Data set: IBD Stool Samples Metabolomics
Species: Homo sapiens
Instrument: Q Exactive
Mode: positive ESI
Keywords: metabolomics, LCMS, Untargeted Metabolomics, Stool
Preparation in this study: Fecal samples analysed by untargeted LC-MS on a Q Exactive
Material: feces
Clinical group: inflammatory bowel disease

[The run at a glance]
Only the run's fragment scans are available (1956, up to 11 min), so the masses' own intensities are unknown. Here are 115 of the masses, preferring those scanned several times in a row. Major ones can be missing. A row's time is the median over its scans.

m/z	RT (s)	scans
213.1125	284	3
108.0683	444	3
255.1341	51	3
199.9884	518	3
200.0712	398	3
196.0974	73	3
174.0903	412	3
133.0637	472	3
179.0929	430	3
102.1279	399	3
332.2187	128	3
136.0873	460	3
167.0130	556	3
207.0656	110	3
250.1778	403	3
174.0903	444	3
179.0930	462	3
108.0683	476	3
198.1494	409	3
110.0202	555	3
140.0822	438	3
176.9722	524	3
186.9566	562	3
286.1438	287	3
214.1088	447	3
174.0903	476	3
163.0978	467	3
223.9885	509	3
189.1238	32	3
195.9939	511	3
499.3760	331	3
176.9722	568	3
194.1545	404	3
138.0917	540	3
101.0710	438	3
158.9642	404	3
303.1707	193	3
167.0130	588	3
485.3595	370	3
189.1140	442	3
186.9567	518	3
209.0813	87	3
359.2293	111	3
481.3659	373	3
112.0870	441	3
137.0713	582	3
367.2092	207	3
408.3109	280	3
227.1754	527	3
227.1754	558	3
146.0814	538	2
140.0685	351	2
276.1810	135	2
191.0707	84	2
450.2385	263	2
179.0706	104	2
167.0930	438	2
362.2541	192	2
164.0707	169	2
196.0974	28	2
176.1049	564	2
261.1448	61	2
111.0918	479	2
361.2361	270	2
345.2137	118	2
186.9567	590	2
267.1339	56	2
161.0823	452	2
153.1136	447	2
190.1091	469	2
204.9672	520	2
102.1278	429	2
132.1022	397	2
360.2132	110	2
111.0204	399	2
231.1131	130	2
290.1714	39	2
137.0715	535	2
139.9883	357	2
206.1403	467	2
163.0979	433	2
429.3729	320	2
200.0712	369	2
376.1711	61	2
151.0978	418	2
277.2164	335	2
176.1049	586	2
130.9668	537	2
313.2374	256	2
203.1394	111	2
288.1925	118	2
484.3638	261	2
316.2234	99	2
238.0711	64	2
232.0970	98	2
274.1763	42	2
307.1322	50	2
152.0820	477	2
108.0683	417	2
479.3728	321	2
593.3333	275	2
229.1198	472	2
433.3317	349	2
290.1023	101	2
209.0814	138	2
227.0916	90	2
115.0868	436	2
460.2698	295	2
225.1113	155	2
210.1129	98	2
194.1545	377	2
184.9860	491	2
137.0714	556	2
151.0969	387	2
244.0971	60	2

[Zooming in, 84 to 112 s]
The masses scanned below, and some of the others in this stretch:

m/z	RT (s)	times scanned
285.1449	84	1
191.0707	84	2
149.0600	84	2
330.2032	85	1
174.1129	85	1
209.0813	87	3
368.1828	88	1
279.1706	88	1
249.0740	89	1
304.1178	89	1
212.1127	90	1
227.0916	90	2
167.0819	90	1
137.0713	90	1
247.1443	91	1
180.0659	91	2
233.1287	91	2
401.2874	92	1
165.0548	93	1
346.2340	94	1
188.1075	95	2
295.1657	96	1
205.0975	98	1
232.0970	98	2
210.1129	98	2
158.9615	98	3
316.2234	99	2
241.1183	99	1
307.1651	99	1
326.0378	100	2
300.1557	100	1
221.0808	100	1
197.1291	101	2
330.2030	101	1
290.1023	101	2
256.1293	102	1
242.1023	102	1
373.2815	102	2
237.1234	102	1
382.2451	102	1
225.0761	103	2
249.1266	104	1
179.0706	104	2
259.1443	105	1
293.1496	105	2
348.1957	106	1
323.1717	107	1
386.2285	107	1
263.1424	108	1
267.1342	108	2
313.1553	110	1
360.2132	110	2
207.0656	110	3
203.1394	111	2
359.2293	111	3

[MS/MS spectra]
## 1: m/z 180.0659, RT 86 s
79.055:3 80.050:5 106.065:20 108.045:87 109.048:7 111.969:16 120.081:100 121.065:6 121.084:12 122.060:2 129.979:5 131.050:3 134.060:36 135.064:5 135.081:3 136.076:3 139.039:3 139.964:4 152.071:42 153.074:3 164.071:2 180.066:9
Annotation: Composition C9H10NO3+; not identified further.
Peak formulas, by exact mass:
  80.050: C5H6N+
  106.065: C7H8N+
  108.045: C6H6NO+
  121.065: C8H9O+
  134.060: C8H8NO+
  152.071: C8H10NO2+
  180.066: C9H10NO3+ precursor

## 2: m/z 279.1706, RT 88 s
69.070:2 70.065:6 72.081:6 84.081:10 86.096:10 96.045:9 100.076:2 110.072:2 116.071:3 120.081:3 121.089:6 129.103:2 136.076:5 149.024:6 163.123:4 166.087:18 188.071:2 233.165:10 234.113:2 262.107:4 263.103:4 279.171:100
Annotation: C15H23N2O3+; most likely C15H22N2O3 as [M+H]+. No structure assigned.
Structure candidates for C15H22N2O3 [M+H]+, most likely first:
  H-Leu-Phe-OH, CC(C)CC(N)C(=O)NC(Cc1ccccc1)C(=O)O, p=7%
  H-Ile-Phe, CCC(C)C(N)C(=O)NC(Cc1ccccc1)C(=O)O, p=4%
  something else, p=89%
Peak formulas, by exact mass:
  69.070: C5H9+
  70.065: C4H8N+
  72.081: C4H10N+
  84.081: C5H10N+
  86.096: C5H12N+
  96.045: C5H6NO+
  100.076: C5H10NO+
  116.071: C5H10NO2+
  120.081: C8H10N+
  121.089: C8H11N+•
  129.103: C6H13N2O+
  136.076: C8H10NO+
  149.024: C8H5O3+
  163.123: C10H15N2+
  166.087: C9H12NO2+
  233.165: C14H21N2O+
  234.113: C13H16NO3+
  279.171: C15H23N2O3+ precursor

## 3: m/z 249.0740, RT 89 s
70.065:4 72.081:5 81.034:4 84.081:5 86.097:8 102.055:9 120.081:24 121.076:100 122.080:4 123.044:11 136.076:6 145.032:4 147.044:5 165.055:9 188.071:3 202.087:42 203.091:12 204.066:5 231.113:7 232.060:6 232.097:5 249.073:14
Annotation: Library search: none. No confident formula. Small ions: 123.044 C7H7O2+, 102.055 C4H8NO2+, 86.097 C5H12N+, 72.081 C4H10N+.

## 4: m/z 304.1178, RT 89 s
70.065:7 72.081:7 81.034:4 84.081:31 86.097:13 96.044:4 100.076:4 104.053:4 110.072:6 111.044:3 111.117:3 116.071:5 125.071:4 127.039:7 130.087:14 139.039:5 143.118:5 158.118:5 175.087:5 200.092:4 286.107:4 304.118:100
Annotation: Best ion formula, uncertain: C16H18NO5+. Another ion of the same compound would help confirm this.
Peak formulas, by exact mass:
  70.065: C4H8N+
  72.081: C4H10N+
  81.034: C5H5O+
  84.081: C5H10N+
  86.097: C5H12N+
  96.044: C5H6NO+
  100.076: C5H10NO+
  111.044: C6H7O2+
  116.071: C5H10NO2+
  127.039: C6H7O3+
  130.087: C6H12NO2+
  139.039: C7H7O3+
  200.092: C9H14NO4+
  286.107: C16H16NO4+
  304.118: C16H18NO5+ precursor

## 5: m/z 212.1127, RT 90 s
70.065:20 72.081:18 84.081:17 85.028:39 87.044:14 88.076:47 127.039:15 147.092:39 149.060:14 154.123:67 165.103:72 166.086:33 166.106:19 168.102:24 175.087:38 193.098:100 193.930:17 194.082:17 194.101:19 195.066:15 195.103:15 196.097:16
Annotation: Best ion formula, uncertain: C7H18NO6+. This spectrum alone may not be enough to confirm it. Much of the strong signal is not assigned to this ion.

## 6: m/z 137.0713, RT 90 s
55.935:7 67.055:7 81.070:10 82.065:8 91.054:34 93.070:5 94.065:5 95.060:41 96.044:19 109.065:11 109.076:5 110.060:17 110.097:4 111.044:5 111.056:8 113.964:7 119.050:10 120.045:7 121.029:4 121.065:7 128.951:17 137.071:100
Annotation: Composition C7H9N2O+; not identified further.
Peak formulas, by exact mass:
  67.055: C5H7+
  81.070: C6H9+
  82.065: C5H8N+
  94.065: C6H8N+
  95.060: C5H7N2+
  96.044: C5H6NO+
  109.076: C6H9N2+
  110.060: C6H8NO+
  111.056: C5H7N2O+
  120.045: C7H6NO+
  137.071: C7H9N2O+ precursor

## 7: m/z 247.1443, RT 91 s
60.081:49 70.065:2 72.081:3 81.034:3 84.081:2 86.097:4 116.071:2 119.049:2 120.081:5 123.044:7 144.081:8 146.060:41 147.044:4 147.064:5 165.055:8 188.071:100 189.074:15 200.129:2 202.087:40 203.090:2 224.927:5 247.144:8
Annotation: [M+H]+ of C14H18N2O2. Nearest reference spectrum Hypaphorine, C[N+](C)(C)C(Cc1c[nH]c2ccccc12)C(=O)[O-]; the fit is partial, so an isomer is as likely.
Peak formulas, by exact mass:
  60.081: C3H10N+
  144.081: C10H10N+
  146.060: C9H8NO+
  188.071: C11H10NO2+
  247.144: C14H19N2O2+ precursor

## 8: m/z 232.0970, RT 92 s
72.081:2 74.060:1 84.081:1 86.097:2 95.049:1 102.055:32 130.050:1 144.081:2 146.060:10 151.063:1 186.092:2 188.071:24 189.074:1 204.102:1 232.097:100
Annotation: Composition C13H14NO3+; not identified further.
Peak formulas, by exact mass:
  74.060: C3H8NO+
  102.055: C4H8NO2+
  144.081: C10H10N+
  146.060: C9H8NO+
  186.092: C12H12NO+
  188.071: C11H10NO2+
  232.097: C13H14NO3+ precursor

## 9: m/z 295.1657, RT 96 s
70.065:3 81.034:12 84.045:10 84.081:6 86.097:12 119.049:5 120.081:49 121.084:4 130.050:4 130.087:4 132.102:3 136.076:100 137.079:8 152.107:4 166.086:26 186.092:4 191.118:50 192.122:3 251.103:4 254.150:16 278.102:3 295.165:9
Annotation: Formula C15H22N2O4, ion [M+H]+. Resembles H-Tyr-Leu-OH (CC(C)CC(NC(=O)C(N)Cc1ccc(O)cc1)C(=O)O) but not peak for peak; possibly an isomer.
Peak formulas, by exact mass:
  70.065: C4H8N+
  84.045: C4H6NO+
  84.081: C5H10N+
  86.097: C5H12N+
  119.049: C8H7O+
  120.081: C8H10N+
  130.087: C6H12NO2+
  132.102: C6H14NO2+
  136.076: C8H10NO+
  166.086: C9H12NO2+
  295.165: C15H23N2O4+ precursor

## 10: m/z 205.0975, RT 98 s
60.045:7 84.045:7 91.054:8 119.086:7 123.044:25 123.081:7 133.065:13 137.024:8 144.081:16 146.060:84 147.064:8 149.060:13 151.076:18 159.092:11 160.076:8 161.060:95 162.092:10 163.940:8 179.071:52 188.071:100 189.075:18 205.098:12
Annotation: Composition C11H13N2O2+; not identified further.
Peak formulas, by exact mass:
  60.045: C2H6NO+
  84.045: C4H6NO+
  91.054: C7H7+
  119.086: C9H11+
  123.044: C7H7O2+
  123.081: C8H11O+
  133.065: C9H9O+
  144.081: C10H10N+
  146.060: C9H8NO+
  149.060: C9H9O2+
  151.076: C9H11O2+
  159.092: C10H11N2+
  160.076: C10H10NO+
  161.060: C10H9O2+
  162.092: C10H12NO+
  188.071: C11H10NO2+
  205.098: C11H13N2O2+ precursor

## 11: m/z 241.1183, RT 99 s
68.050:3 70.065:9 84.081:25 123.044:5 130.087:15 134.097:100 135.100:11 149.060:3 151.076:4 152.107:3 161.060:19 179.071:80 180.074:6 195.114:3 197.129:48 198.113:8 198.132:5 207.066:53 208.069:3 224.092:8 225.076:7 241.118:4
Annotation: Best ion formula, uncertain: C11H17N2O4+.
Peak formulas, by exact mass:
  70.065: C4H8N+
  84.081: C5H10N+
  123.044: C7H7O2+
  130.087: C6H12NO2+
  134.097: C9H12N+
  161.060: C10H9O2+
  179.071: C10H11O3+
  197.129: C10H17N2O2+
  198.113: C10H16NO3+
  224.092: C11H14NO4+
  241.118: C11H17N2O4+ precursor

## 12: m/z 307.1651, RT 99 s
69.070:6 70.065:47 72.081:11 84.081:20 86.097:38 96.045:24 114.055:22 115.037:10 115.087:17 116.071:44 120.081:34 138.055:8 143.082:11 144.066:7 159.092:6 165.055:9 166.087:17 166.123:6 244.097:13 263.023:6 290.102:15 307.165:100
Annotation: Best ion formula, uncertain: C16H23N2O4+.
Peak formulas, by exact mass:
  69.070: C5H9+
  70.065: C4H8N+
  72.081: C4H10N+
  84.081: C5H10N+
  86.097: C5H12N+
  96.045: C5H6NO+
  114.055: C5H8NO2+
  115.087: C5H11N2O+
  116.071: C5H10NO2+
  120.081: C8H10N+
  138.055: C7H8NO2+
  143.082: C6H11N2O2+
  144.066: C6H10NO3+
  159.092: C10H11N2+
  165.055: C9H9O3+
  166.087: C9H12NO2+
  166.123: C10H16NO+
  244.097: C14H14NO3+
  307.165: C16H23N2O4+ precursor

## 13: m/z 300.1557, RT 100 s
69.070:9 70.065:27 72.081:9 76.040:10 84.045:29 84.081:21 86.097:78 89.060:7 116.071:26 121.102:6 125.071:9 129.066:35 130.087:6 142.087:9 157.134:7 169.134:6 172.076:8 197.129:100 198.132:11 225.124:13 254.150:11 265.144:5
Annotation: C13H22N3O5+; most likely C13H21N3O5 as [M+H]+. No structure assigned.
Peak formulas, by exact mass:
  69.070: C5H9+
  70.065: C4H8N+
  72.081: C4H10N+
  76.040: C2H6NO2+
  84.045: C4H6NO+
  84.081: C5H10N+
  86.097: C5H12N+
  89.060: C4H9O2+
  116.071: C5H10NO2+
  121.102: C9H13+
  125.071: C6H9N2O+
  129.066: C5H9N2O2+
  130.087: C6H12NO2+
  142.087: C7H12NO2+
  157.134: C8H17N2O+
  169.134: C9H17N2O+
  172.076: C11H10NO+
  197.129: C10H17N2O2+
  225.124: C11H17N2O3+
  254.150: C12H20N3O3+

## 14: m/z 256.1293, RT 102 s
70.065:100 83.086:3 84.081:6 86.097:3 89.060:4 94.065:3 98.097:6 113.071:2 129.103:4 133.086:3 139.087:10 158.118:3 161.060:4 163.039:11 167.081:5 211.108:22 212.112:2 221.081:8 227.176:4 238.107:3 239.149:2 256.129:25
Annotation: Composition C11H18N3O4+; not identified further.
Peak formulas, by exact mass:
  70.065: C4H8N+
  84.081: C5H10N+
  98.097: C6H12N+
  129.103: C6H13N2O+
  139.087: C7H11N2O+
  163.039: C9H7O3+
  167.081: C8H11N2O2+
  211.108: C10H15N2O3+
  256.129: C11H18N3O4+ precursor

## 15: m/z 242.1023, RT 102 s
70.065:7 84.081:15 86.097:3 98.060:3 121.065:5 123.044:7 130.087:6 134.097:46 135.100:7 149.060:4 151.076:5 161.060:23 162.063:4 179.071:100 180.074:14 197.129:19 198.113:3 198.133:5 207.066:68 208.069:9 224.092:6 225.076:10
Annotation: Composition C11H16NO5+; not identified further.
Peak formulas, by exact mass:
  121.065: C8H9O+
  123.044: C7H7O2+
  149.060: C9H9O2+
  151.076: C9H11O2+
  161.060: C10H9O2+
  179.071: C10H11O3+
  207.066: C11H11O4+
  224.092: C11H14NO4+
  225.076: C11H13O5+

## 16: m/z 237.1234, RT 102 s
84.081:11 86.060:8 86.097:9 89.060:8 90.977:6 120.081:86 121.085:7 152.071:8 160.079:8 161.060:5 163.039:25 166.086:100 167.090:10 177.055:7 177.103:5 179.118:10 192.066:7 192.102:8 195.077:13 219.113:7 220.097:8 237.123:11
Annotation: C12H17N2O3+; most likely C12H16N2O3 as [M+H]+. No structure assigned.
Structure candidates for C12H16N2O3 [M+H]+, most likely first:
  Ala-phe, CC(N)C(=O)NC(Cc1ccccc1)C(=O)O, p=25%
  beta-Ala-Phe, NCCC(=O)NC(Cc1ccccc1)C(=O)O, p=5%
  something else, p=70%
Peak formulas, by exact mass:
  84.081: C5H10N+
  86.060: C4H8NO+
  86.097: C5H12N+
  120.081: C8H10N+
  152.071: C8H10NO2+
  161.060: C10H9O2+
  163.039: C9H7O3+
  166.086: C9H12NO2+
  177.055: C10H9O3+
  177.103: C10H13N2O+
  179.118: C10H15N2O+
  192.066: C10H10NO3+
  192.102: C11H14NO2+
  195.077: C9H11N2O3+
  219.113: C12H15N2O2+
  220.097: C12H14NO3+
  237.123: C12H17N2O3+ precursor

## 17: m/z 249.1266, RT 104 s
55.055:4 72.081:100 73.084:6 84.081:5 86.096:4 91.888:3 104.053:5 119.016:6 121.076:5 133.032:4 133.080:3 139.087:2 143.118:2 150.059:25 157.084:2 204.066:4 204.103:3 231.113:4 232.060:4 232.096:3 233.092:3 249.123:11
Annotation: C10H21N2O3S+; most likely C10H20N2O3S as [M+H]+. No structure assigned. Likely class: Carboxylic acids and derivatives.
Peak formulas, by exact mass:
  55.055: C4H7+
  72.081: C4H10N+
  84.081: C5H10N+
  86.096: C5H12N+
  104.053: C4H10NS+
  119.016: C4H7O2S+
  121.076: C7H9N2+
  150.059: C5H12NO2S+

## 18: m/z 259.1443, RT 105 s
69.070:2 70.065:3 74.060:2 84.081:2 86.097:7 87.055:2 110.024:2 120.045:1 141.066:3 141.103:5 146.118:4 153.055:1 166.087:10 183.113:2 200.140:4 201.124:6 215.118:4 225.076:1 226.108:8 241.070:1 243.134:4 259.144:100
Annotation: Best ion formula, uncertain: C15H19N2O2+. This spectrum alone may not be enough to confirm it.
Peak formulas, by exact mass:
  69.070: C5H9+
  70.065: C4H8N+
  74.060: C3H8NO+
  84.081: C5H10N+
  86.097: C5H12N+
  87.055: C3H7N2O+
  110.024: C5H4NO2+
  120.045: C7H6NO+
  141.066: C6H9N2O2+
  141.103: C7H13N2O+
  166.087: C9H12NO2+
  183.113: C9H15N2O2+
  215.118: C13H15N2O+
  259.144: C15H19N2O2+ precursor

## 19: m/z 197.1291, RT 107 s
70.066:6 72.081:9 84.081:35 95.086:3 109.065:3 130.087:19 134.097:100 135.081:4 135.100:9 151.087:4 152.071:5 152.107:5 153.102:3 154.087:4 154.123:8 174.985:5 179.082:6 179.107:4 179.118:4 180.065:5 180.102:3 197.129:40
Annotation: C10H17N2O2+; most likely C10H16N2O2 as [M+H]+. No structure assigned.
Structure candidates for C10H16N2O2 [M+H]+, most likely first:
  alpha-Amino-1H-pyrrole-1-hexanoic acid, NC(CCCCn1cccc1)C(=O)O, p=43%
  Amyclenomycin, NC1C=CC(CCC(N)C(=O)O)C=C1, p=4%
  something else, p=53%
Peak formulas, by exact mass:
  70.066: C4H8N+
  72.081: C4H10N+
  84.081: C5H10N+
  130.087: C6H12NO2+
  134.097: C9H12N+
  152.071: C8H10NO2+
  152.107: C9H14NO+
  154.087: C8H12NO2+
  154.123: C9H16NO+
  197.129: C10H17N2O2+ precursor

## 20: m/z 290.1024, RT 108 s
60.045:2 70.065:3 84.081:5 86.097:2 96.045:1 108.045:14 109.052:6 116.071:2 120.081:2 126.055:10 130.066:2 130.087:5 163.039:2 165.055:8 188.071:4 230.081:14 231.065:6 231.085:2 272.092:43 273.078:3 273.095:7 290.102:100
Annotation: Composition C15H16NO5+; not identified further.
Peak formulas, by exact mass:
  70.065: C4H8N+
  84.081: C5H10N+
  108.045: C6H6NO+
  109.052: C6H7NO+•
  116.071: C5H10NO2+
  126.055: C6H8NO2+
  163.039: C9H7O3+
  165.055: C9H9O3+
  188.071: C11H10NO2+
  230.081: C13H12NO3+
  231.065: C13H11O4+
  272.092: C15H14NO4+
  290.102: C15H16NO5+ precursor

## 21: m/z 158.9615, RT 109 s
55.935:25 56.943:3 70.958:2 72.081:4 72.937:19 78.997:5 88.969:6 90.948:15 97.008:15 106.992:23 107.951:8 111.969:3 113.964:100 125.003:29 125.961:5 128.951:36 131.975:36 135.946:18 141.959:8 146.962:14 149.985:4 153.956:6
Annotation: Reads as salt cluster ion.

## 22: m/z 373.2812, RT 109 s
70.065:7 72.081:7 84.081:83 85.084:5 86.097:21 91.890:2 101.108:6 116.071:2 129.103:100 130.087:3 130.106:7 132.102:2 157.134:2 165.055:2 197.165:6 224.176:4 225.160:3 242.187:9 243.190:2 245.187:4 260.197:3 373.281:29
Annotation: [M+H]+ of C18H36N4O4; a weak lead is Leu-Lys-Leu, CC(C)CC(N)C(=O)NC(CCCCN)C(=O)NC(CC(C)C)C(=O)O or something close to it. Likely class: Polypeptides.
Peak formulas, by exact mass:
  70.065: C4H8N+
  72.081: C4H10N+
  84.081: C5H10N+
  86.097: C5H12N+
  101.108: C5H13N2+
  129.103: C6H13N2O+
  197.165: C11H21N2O+
  242.187: C12H24N3O2+
  373.281: C18H37N4O4+ precursor

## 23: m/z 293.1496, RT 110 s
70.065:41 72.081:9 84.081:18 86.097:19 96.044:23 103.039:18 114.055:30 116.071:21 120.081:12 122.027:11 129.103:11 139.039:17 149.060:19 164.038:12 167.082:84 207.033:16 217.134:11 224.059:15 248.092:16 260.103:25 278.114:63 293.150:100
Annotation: Best ion formula, uncertain: C15H21N2O4+.
Peak formulas, by exact mass:
  70.065: C4H8N+
  72.081: C4H10N+
  84.081: C5H10N+
  86.097: C5H12N+
  96.044: C5H6NO+
  103.039: C4H7O3+
  114.055: C5H8NO2+
  116.071: C5H10NO2+
  120.081: C8H10N+
  129.103: C6H13N2O+
  139.039: C7H7O3+
  149.060: C9H9O2+
  167.082: C8H11N2O2+
  217.134: C13H17N2O+
  248.092: C13H14NO4+
  293.150: C15H21N2O4+ precursor

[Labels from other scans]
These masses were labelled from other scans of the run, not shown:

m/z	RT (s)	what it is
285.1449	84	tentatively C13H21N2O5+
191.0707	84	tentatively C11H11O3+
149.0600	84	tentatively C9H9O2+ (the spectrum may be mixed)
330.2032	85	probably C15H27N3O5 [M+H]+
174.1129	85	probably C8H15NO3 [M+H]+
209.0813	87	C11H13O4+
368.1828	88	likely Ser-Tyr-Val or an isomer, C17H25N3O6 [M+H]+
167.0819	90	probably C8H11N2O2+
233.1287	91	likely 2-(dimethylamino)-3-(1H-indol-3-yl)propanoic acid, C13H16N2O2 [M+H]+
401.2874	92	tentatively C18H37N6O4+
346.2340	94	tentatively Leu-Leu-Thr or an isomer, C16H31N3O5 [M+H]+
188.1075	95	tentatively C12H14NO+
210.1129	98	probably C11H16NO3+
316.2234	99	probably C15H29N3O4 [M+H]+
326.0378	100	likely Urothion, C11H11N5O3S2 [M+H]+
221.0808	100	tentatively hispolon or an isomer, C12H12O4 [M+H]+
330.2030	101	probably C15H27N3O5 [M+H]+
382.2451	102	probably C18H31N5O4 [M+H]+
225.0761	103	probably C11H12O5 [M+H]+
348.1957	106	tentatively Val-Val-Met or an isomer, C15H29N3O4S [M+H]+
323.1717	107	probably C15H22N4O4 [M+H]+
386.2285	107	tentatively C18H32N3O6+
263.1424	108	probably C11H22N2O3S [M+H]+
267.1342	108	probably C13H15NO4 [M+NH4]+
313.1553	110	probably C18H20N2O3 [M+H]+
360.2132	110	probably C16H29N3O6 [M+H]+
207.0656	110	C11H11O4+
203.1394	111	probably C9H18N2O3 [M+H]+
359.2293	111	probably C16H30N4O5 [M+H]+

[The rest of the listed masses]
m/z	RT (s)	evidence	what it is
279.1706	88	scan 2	probably C15H22N2O3 [M+H]+
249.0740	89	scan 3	unknown
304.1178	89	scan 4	tentatively C16H18NO5+
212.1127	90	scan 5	tentatively C7H18NO6+ (the spectrum may be mixed)
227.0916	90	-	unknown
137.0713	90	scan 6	C7H9N2O+
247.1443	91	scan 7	tentatively Hypaphorine or an isomer, C14H18N2O2 [M+H]+
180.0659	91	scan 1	C9H10NO3+
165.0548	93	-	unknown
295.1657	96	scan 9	tentatively H-Tyr-Leu-OH or an isomer, C15H22N2O4 [M+H]+
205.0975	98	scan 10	C11H13N2O2+
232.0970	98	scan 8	C13H14NO3+
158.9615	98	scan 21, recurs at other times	probably a salt cluster ion (perhaps background, or a peak's tail)
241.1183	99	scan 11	tentatively C11H17N2O4+
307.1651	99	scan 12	tentatively C16H23N2O4+
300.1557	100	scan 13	probably C13H21N3O5 [M+H]+
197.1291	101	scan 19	probably C10H16N2O2 [M+H]+
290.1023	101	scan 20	C15H16NO5+
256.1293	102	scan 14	C11H18N3O4+
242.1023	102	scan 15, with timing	probably [M+NH4]+ of the molecule that gives 225.0761 (C11H12O5)
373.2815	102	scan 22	tentatively Leu-Lys-Leu or an isomer, C18H36N4O4 [M+H]+
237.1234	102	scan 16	probably C12H16N2O3 [M+H]+
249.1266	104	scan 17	probably C10H20N2O3S [M+H]+
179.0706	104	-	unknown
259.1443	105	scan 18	tentatively C15H19N2O2+
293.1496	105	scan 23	tentatively C15H21N2O4+

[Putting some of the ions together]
- At 103 s, 2 masses probably come from one molecule, C11H12O5: 225.0761 [M+H]+ and 242.1023 [M+NH4]+.